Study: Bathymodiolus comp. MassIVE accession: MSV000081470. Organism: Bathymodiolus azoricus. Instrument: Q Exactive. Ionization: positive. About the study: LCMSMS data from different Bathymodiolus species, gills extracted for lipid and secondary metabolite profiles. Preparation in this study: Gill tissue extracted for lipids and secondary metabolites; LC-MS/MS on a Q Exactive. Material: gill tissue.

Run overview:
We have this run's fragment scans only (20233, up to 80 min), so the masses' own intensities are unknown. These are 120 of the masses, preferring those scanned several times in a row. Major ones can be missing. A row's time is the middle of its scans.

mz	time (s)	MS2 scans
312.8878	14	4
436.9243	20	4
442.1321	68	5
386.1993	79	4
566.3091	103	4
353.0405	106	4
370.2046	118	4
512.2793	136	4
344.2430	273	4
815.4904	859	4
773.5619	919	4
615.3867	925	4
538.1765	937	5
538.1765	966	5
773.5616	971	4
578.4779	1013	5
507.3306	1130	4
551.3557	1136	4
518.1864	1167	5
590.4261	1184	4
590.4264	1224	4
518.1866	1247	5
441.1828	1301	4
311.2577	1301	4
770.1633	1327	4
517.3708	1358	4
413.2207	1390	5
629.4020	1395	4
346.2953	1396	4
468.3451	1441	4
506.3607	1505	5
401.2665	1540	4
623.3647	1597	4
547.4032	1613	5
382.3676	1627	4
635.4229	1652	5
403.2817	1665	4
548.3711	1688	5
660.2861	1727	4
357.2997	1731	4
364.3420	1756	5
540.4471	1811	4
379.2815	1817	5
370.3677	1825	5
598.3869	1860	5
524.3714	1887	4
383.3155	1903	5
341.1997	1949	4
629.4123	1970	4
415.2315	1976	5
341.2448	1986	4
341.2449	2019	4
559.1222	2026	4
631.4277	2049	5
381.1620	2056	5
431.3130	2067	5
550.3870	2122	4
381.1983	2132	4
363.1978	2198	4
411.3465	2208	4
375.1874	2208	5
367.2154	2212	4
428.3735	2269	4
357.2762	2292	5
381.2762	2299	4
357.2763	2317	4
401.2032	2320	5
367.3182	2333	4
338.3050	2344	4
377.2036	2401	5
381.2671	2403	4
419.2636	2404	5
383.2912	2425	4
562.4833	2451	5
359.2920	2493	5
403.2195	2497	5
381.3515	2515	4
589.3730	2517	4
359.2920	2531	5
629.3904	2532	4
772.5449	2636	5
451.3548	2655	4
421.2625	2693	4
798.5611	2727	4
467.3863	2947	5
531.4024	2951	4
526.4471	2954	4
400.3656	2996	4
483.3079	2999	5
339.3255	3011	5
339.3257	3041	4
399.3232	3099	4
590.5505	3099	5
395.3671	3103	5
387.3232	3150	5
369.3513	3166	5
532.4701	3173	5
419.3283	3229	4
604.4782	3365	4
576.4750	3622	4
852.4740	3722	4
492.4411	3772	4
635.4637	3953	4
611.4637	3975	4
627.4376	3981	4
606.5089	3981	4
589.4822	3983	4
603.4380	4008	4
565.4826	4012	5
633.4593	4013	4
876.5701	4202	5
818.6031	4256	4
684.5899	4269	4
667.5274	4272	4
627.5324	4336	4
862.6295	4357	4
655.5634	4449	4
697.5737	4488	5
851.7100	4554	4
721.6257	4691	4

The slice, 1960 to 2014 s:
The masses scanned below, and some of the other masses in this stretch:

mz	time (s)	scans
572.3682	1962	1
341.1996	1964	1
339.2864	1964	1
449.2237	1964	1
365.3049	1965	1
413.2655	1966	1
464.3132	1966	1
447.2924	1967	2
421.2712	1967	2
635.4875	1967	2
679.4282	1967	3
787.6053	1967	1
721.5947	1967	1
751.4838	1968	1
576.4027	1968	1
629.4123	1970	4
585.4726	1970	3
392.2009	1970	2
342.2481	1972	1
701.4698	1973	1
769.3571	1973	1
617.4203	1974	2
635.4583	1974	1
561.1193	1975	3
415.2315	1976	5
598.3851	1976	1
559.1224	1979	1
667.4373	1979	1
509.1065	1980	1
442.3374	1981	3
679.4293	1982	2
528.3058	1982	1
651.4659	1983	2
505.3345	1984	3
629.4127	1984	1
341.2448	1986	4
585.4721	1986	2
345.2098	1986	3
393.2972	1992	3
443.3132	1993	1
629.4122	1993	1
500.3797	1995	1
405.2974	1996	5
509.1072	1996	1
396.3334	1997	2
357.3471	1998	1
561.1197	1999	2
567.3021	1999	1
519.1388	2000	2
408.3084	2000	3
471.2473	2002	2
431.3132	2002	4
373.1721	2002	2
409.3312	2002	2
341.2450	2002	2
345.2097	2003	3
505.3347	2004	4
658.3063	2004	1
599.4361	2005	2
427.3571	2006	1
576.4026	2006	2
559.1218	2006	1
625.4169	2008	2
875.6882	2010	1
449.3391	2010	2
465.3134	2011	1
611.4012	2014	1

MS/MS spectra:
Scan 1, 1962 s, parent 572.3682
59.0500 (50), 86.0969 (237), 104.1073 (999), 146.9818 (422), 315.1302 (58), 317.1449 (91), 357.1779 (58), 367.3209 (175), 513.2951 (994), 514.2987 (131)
C28H56NNaO7P+; most likely C28H56NO7P as [M+Na]+. No structure assigned.
Peak assignments:
  513.2951 C25H47NaO7P+
  367.3209 C23H43O3+
  146.9818 C2H5NaO4P+
  104.1073 C5H14NO+
  86.0969 C5H12N+
  59.0500 C3H7O+

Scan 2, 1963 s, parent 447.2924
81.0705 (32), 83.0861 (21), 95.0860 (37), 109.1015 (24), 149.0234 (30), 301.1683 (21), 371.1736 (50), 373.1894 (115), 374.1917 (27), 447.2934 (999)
Ion formula C21H44NaO8+; adduct and structure open. Another ion of the same compound would help confirm this.

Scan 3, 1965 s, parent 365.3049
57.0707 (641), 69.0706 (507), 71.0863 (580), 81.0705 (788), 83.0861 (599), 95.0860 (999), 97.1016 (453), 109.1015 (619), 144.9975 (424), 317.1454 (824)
Ion formula C23H41O3+; adduct and structure open.
Peak assignments:
  109.1015 C8H13+
  97.1016 C7H13+
  95.0860 C7H11+
  83.0861 C6H11+
  81.0705 C6H9+
  71.0863 C5H11+
  69.0706 C5H9+
  57.0707 C4H9+

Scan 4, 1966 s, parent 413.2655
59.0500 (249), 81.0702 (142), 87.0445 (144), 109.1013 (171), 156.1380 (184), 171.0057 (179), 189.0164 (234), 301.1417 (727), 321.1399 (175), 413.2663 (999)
Tentative composition C24H38NaO4+.
Ranked candidates for C24H38O4 [M+Na]+:
  Diisooctyl phthalate, CC(C)CCCCCOC(=O)c1ccccc1C(=O)OCCCCCC(C)C (17%)
  CCCCCCC(C)OC(=O)c1ccccc1C(=O)OC(C)CCCCCC (8%)
  Dioctyl Phthalate, CCCCCCCCOC(=O)c1ccccc1C(=O)OCCCCCCCC (6%)
  not listed (69%)
Peak assignments:
  413.2663 C24H38NaO4+ precursor
  301.1417 C16H22NaO4+
  189.0164 C8H6NaO4+
  109.1013 C8H13+
  87.0445 C4H7O2+
  81.0702 C6H9+
  59.0500 C3H7O+

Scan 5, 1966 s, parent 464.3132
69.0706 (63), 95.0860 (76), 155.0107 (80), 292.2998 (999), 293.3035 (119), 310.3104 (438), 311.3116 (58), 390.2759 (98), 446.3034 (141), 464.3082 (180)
[M+H]+ of C23H46NO6P. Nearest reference: LPE O-18:2; the fit is partial. The chain is known only by its carbons and double bonds.
Peak assignments:
  310.3104 C20H40NO+
  292.2998 C20H38N+
  155.0107 C3H8O5P+
  95.0860 C7H11+

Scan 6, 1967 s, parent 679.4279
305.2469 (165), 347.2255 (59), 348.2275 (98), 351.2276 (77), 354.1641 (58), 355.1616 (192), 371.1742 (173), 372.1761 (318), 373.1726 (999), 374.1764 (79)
Ranked ion formulas (unconfirmed): C35H59N4O9+, score 0.08.

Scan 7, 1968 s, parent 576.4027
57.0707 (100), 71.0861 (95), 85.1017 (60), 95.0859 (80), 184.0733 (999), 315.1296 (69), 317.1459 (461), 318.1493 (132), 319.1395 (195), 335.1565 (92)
Likely the lipid LPC 22:2 (C30H58NO7P, [M+H]+).
Peak assignments:
  184.0733 C5H15NO4P+
  95.0859 C7H11+
  85.1017 C6H13+
  71.0861 C5H11+
  57.0707 C4H9+

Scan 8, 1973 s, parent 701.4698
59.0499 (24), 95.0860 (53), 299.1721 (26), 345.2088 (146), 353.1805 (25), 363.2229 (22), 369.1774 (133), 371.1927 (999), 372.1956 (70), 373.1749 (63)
By mass alone: 95.0860 C7H11+. Ranked ion formulas (unconfirmed): C35H65N4O10+, score 0.09.

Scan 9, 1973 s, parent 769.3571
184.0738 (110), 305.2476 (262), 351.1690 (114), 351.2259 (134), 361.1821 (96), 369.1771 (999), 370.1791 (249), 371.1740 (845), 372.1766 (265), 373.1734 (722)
No annotation.

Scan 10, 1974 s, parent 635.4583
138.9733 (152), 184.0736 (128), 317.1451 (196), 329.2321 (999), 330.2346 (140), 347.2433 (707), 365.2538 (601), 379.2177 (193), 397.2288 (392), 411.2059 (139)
Unassigned.

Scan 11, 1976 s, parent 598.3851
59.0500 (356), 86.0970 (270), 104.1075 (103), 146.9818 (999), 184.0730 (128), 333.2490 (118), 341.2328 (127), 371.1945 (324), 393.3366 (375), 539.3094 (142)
C30H58NNaO7P+; most likely C30H58NO7P as [M+Na]+. No structure assigned.
Peak assignments:
  393.3366 C25H45O3+
  146.9818 C2H5NaO4P+
  104.1075 C5H14NO+
  86.0970 C5H12N+
  59.0500 C3H7O+

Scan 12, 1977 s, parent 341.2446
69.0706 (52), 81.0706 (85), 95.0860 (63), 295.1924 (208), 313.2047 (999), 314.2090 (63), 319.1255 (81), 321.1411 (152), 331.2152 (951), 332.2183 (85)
Tentative composition C21H34NaO2+. Another ion of the same compound would help confirm this. Some main peaks are unassigned, so the spectrum may be mixed.

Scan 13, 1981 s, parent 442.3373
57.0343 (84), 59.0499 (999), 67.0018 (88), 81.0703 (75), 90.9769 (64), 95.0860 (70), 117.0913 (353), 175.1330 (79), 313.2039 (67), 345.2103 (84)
[M+NH4]+ of C21H44O8; probably PPG (7), CC(O)COC(C)COC(C)COC(C)COC(C)COC(C)COC(C)CO or a near isomer.
Ranked candidates for C21H44O8 [M+NH4]+:
  PPG (7), CC(O)COC(C)COC(C)COC(C)COC(C)COC(C)COC(C)CO (33%)
  CC(O)COCC(C)OCC(C)OCC(C)OCC(C)OCC(C)OCC(C)O (6%)
  not listed (61%)
Peak assignments:
  175.1330 C9H19O3+
  117.0913 C6H13O2+
  95.0860 C7H11+
  81.0703 C6H9+
  59.0499 C3H7O+
  57.0343 C3H5O+

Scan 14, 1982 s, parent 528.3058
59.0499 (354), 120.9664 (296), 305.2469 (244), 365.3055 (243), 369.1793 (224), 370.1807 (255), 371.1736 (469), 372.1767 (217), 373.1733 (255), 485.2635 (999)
Likely the lipid LPE 20:2 (C25H48NO7P, [M+Na]+). A better scan would help confirm this.
Peak assignments:
  485.2635 C23H43NaO7P+
  365.3055 C23H41O3+
  305.2469 C18H34NaO2+
  59.0499 C3H7O+

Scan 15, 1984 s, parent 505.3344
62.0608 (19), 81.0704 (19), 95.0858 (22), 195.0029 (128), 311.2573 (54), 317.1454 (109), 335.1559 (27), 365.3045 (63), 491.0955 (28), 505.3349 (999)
Tentative composition C24H50NaO9+. Another ion of the same compound would help confirm this.

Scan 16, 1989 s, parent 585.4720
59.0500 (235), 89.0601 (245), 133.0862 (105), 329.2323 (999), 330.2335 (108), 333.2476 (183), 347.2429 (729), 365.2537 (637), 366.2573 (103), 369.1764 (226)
Ranked ion formulas (unconfirmed): C34H65O7+, score 0.74. If right, neutral C34H64O7, [M+H]+. If C34H65O7+: fragment formulas: 365.2537 C18H37O7+, 347.2429 C18H35O6+, 329.2323 C18H33O5+, 59.0500 C3H7O+.

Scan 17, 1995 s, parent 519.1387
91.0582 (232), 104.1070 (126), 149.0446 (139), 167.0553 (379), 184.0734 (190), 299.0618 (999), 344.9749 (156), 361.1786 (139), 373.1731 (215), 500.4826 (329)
Likely metal adduct ion.

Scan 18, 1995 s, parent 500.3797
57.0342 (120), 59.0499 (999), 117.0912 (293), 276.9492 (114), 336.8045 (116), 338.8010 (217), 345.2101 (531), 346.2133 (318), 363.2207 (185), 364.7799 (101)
Likely PPG (8), CC(O)COC(C)COC(C)COC(C)COC(C)COC(C)COC(C)COC(C)CO (C24H50O9, [M+NH4]+).

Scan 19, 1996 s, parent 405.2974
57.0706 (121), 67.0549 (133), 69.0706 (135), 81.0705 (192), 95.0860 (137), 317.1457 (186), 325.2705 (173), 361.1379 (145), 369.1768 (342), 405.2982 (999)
By mass alone: 95.0860 C7H11+, 81.0705 C6H9+, 69.0706 C5H9+, 67.0549 C5H7+, 57.0706 C4H9+.

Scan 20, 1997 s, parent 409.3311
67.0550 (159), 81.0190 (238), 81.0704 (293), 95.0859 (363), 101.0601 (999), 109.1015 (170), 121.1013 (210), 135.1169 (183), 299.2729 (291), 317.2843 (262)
C25H45O4+; most likely C25H44O4 as [M+H]+. No structure assigned.
Peak assignments:
  317.2843 C22H37O+
  135.1169 C10H15+
  121.1013 C9H13+
  109.1015 C8H13+
  101.0601 C5H9O2+
  95.0859 C7H11+
  81.0704 C6H9+
  67.0550 C5H7+

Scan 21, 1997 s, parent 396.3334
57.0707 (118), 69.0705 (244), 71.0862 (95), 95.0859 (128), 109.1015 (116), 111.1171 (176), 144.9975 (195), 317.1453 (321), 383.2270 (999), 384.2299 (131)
By mass alone: 111.1171 C8H15+, 109.1015 C8H13+, 95.0859 C7H11+, 71.0862 C5H11+, 69.0705 C5H9+.

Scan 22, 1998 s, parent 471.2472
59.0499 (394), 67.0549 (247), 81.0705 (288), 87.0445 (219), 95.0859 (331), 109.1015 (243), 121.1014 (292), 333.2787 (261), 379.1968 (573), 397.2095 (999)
By mass alone: 121.1014 C9H13+, 109.1015 C8H13+, 95.0859 C7H11+, 87.0445 C4H7O2+, 81.0705 C6H9+, 67.0549 C5H7+.

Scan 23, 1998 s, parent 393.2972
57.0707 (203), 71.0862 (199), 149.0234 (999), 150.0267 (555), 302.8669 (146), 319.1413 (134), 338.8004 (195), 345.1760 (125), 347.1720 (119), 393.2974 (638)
C22H42NaO4+; most likely C22H42O4 as [M+Na]+. No structure assigned.

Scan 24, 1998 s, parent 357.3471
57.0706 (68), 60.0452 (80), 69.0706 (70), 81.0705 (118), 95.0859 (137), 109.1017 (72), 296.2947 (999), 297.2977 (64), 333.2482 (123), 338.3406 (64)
By mass alone: 109.1017 C8H13+, 95.0859 C7H11+, 81.0705 C6H9+, 69.0706 C5H9+, 57.0706 C4H9+. Ranked ion formulas (unconfirmed): C21H45N2O2+, score 0.46.

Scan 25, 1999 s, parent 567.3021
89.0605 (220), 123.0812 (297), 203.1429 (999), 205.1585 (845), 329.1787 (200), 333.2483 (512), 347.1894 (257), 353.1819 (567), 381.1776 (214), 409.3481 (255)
By mass alone: 123.0812 C8H11O+, 89.0605 C4H9O2+.

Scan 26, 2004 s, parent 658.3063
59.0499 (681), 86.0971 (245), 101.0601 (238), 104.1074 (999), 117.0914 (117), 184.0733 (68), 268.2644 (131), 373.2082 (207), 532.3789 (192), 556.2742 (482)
By mass alone: 117.0914 C6H13O2+, 104.1074 C5H14NO+, 101.0601 C5H9O2+, 86.0971 C5H12N+.

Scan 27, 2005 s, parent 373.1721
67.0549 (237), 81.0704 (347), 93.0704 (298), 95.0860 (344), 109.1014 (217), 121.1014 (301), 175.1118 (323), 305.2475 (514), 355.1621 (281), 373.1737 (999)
Neutral losses: H2O to 355.1621. By mass alone: 121.1014 C9H13+, 109.1014 C8H13+, 95.0860 C7H11+, 93.0704 C7H9+, 81.0704 C6H9+, 67.0549 C5H7+.

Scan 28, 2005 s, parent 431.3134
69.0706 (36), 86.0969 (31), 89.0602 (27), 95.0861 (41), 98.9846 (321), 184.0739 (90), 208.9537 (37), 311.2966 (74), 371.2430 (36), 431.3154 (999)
Appears at about the same time as scan 20, and together they fit one molecule, C25H44O4, as [M+H]+ there and [M+Na]+ here. A weak lead: MG 22:3, C25H44O4, [M+Na]+. Another ion of the same compound would help confirm this.
Peak assignments:
  431.3154 C25H44NaO4+ precursor
  95.0861 C7H11+
  69.0706 C5H9+

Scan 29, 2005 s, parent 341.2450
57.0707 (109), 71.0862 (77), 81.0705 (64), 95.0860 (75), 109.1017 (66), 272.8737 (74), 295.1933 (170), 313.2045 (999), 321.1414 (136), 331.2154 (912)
Ion formula C21H34NaO2+; adduct and structure open. Another ion of the same compound would help confirm this. Some main peaks are unassigned, so the spectrum may be mixed.

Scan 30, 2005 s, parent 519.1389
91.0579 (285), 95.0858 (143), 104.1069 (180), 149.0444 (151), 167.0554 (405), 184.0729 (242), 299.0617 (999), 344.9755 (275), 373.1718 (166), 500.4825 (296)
Likely metal adduct ion.

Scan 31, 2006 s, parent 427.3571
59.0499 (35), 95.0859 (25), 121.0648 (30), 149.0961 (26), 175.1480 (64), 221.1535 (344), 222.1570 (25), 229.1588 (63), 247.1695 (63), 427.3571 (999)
C29H47O2+; most likely C29H46O2 as [M+H]+. No structure assigned.
Peak assignments:
  427.3571 C29H47O2+ precursor
  247.1695 C16H23O2+
  229.1588 C16H21O+
  221.1535 C14H21O2+
  175.1480 C13H19+
  149.0961 C10H13O+
  121.0648 C8H9O+
  95.0859 C7H11+
  59.0499 C3H7O+

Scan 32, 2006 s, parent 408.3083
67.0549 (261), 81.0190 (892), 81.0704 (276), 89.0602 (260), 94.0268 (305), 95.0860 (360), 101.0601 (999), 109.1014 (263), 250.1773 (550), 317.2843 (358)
By mass alone: 109.1014 C8H13+, 101.0601 C5H9O2+, 95.0860 C7H11+, 89.0602 C4H9O2+, 81.0704 C6H9+, 67.0549 C5H7+.

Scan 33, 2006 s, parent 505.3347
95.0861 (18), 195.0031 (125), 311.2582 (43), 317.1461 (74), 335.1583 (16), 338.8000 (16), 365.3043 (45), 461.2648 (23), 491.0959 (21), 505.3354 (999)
Tentative composition C24H50NaO9+. Another ion of the same compound would help confirm this.

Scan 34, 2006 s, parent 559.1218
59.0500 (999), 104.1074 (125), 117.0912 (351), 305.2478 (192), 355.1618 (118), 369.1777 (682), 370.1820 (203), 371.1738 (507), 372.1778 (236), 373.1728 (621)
By mass alone: 117.0912 C6H13O2+, 104.1074 C5H14NO+.

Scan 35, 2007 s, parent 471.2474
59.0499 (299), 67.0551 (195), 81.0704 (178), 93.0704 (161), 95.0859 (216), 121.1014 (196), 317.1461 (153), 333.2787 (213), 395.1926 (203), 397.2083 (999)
By mass alone: 121.1014 C9H13+, 95.0859 C7H11+, 93.0704 C7H9+, 81.0704 C6H9+, 59.0499 C3H7O+.

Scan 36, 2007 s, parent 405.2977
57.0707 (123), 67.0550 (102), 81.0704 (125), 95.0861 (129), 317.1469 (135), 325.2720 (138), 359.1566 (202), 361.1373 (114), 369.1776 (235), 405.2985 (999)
By mass alone: 95.0861 C7H11+, 81.0704 C6H9+, 67.0550 C5H7+.

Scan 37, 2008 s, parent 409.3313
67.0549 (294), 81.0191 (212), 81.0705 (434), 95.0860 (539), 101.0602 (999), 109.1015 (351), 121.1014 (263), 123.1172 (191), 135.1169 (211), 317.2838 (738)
Comes out with scan 28, and together they fit one molecule, C25H44O4, as [M+Na]+ there and [M+H]+ here. The ion is then C25H45O4+.
Peak assignments:
  317.2838 C22H37O+
  135.1169 C10H15+
  123.1172 C9H15+
  121.1014 C9H13+
  109.1015 C8H13+
  101.0602 C5H9O2+
  95.0860 C7H11+
  81.0705 C6H9+
  67.0549 C5H7+

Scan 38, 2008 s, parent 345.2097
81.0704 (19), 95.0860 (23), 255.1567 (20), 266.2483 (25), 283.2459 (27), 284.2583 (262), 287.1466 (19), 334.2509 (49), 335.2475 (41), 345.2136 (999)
By mass alone: 95.0860 C7H11+, 81.0704 C6H9+.

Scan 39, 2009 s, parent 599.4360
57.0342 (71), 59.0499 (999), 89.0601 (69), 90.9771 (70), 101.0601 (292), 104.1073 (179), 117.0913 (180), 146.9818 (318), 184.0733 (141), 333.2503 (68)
C30H63O11+; most likely C30H62O11 as [M+H]+. No structure assigned. Class: Organooxygen compounds.
Ranked candidates for C30H62O11 [M+H]+:
  PPG (10), CC(O)COC(C)COC(C)COC(C)COC(C)COC(C)COC(C)COC(C)COC(C)COC(C)CO (24%)
  not listed (76%)
Peak assignments:
  117.0913 C6H13O2+
  101.0601 C5H9O2+
  89.0601 C4H9O2+
  59.0499 C3H7O+
  57.0342 C3H5O+

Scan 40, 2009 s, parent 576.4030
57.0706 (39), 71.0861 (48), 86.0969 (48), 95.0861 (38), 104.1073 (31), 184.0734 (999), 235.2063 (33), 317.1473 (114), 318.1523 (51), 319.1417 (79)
LPC 22:2, C30H58NO7P, [M+H]+; lysophosphatidylcholine by its class-specific fragments.
Peak assignments:
  184.0734 C5H15NO4P+
  86.0969 C5H12N+
  71.0861 C5H11+

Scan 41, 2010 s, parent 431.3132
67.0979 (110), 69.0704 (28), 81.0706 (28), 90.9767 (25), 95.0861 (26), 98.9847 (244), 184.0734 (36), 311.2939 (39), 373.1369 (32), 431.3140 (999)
This mass peaks at the same time as that of scan 20, and the two masses fit one molecule, C25H44O4, as [M+H]+ there and [M+Na]+ here. A weak lead: MG 22:3, C25H44O4, [M+Na]+. Another ion of the same compound would help confirm this.
Peak assignments:
  431.3140 C25H44NaO4+ precursor
  95.0861 C7H11+
  81.0706 C6H9+
  69.0704 C5H9+

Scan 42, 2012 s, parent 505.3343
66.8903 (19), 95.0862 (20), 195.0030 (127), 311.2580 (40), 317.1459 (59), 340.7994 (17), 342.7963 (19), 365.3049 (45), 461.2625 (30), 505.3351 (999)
Ion formula C24H50NaO9+; adduct and structure open. Another ion of the same compound would help confirm this.

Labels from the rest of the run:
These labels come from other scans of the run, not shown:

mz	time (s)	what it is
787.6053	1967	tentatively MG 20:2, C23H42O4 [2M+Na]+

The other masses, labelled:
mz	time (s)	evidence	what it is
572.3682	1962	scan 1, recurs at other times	probably C28H56NO7P [M+Na]+ (perhaps background, or a peak's tail)
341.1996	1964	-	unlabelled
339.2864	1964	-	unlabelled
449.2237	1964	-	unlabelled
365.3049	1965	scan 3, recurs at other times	C23H41O3+ (perhaps background, or a peak's tail)
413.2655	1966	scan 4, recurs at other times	tentatively C24H38NaO4+ (perhaps background, or a peak's tail)
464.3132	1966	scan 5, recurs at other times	tentatively LPE O-18:2 or an isomer, C23H46NO6P [M+H]+ (perhaps background, or a peak's tail)
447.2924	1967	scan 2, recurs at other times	probably C21H44NaO8+ (perhaps background, or a peak's tail)
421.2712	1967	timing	probably [M+K]+ of the molecule that gives 787.6053 (tentatively MG 20:2)
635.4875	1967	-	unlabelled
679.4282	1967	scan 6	unlabelled
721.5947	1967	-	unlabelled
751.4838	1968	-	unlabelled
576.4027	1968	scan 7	likely LPC 22:2, C30H58NO7P [M+H]+
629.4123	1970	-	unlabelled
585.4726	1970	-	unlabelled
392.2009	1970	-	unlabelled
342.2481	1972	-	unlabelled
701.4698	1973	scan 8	unlabelled
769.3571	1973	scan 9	unlabelled
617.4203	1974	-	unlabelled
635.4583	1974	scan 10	unlabelled
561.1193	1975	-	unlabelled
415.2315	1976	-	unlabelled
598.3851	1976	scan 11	probably C30H58NO7P [M+Na]+
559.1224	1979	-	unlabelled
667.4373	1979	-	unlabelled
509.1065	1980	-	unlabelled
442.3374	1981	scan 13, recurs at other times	likely PPG (7) or an isomer, C21H44O8 [M+NH4]+, usually a lab contaminant (perhaps background, or a peak's tail)
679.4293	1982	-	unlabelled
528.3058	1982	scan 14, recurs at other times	likely LPE 20:2, C25H48NO7P [M+Na]+ (perhaps background, or a peak's tail)
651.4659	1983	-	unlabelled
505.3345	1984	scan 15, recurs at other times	tentatively C24H50NaO9+ (perhaps background, or a peak's tail)
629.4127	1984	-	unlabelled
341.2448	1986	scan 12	tentatively C21H34NaO2+ (the spectrum may be mixed)
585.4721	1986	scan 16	unlabelled
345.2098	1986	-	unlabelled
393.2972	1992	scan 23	probably C22H42O4 [M+Na]+
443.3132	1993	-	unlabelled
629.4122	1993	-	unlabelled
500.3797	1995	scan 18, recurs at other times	likely PPG (8), C24H50O9 [M+NH4]+, usually a lab contaminant (perhaps background, or a peak's tail)
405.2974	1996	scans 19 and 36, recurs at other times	unlabelled (perhaps background, or a peak's tail)
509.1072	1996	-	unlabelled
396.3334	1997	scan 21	unlabelled
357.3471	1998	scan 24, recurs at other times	unlabelled (perhaps background, or a peak's tail)
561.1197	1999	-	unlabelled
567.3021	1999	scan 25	unlabelled
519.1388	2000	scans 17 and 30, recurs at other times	probably a metal adduct ion (perhaps background, or a peak's tail)
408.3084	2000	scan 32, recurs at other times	unlabelled (perhaps background, or a peak's tail)
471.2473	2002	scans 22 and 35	unlabelled
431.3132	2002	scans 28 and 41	tentatively MG 22:3, C25H44O4 [M+Na]+
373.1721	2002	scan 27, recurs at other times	unlabelled (perhaps background, or a peak's tail)
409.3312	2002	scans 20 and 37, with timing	probably [M+H]+ of the molecule that gives 431.3132 (tentatively MG 22:3)
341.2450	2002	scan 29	probably C21H34NaO2+ (the spectrum may be mixed)
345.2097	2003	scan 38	unlabelled
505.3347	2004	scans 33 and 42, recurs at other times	tentatively C24H50NaO9+ (perhaps background, or a peak's tail)
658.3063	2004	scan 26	unlabelled
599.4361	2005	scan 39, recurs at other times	probably C30H62O11 [M+H]+ (perhaps background, or a peak's tail)
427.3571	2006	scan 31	probably C29H46O2 [M+H]+
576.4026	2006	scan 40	LPC 22:2, C30H58NO7P [M+H]+
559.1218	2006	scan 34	unlabelled
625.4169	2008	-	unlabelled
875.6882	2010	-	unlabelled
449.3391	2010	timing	probably [M+Na]+ of the molecule that gives 427.3571 (C29H46O2)
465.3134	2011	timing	probably [M+K]+ of the molecule that gives 427.3571 (C29H46O2)
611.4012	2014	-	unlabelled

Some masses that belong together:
- At 1967 s, 2 masses probably come from one molecule, tentatively MG 20:2 (C23H42O4): 787.6053 [2M+Na]+ and 421.2712 [M+K]+.
- At 2002 s, 2 masses probably come from one molecule, tentatively MG 22:3 (C25H44O4): 431.3132 [M+Na]+ and 409.3312 [M+H]+.
- At 2006 s, 3 masses probably come from one molecule, C29H46O2: 427.3571 [M+H]+, 449.3391 [M+Na]+ and 465.3134 [M+K]+.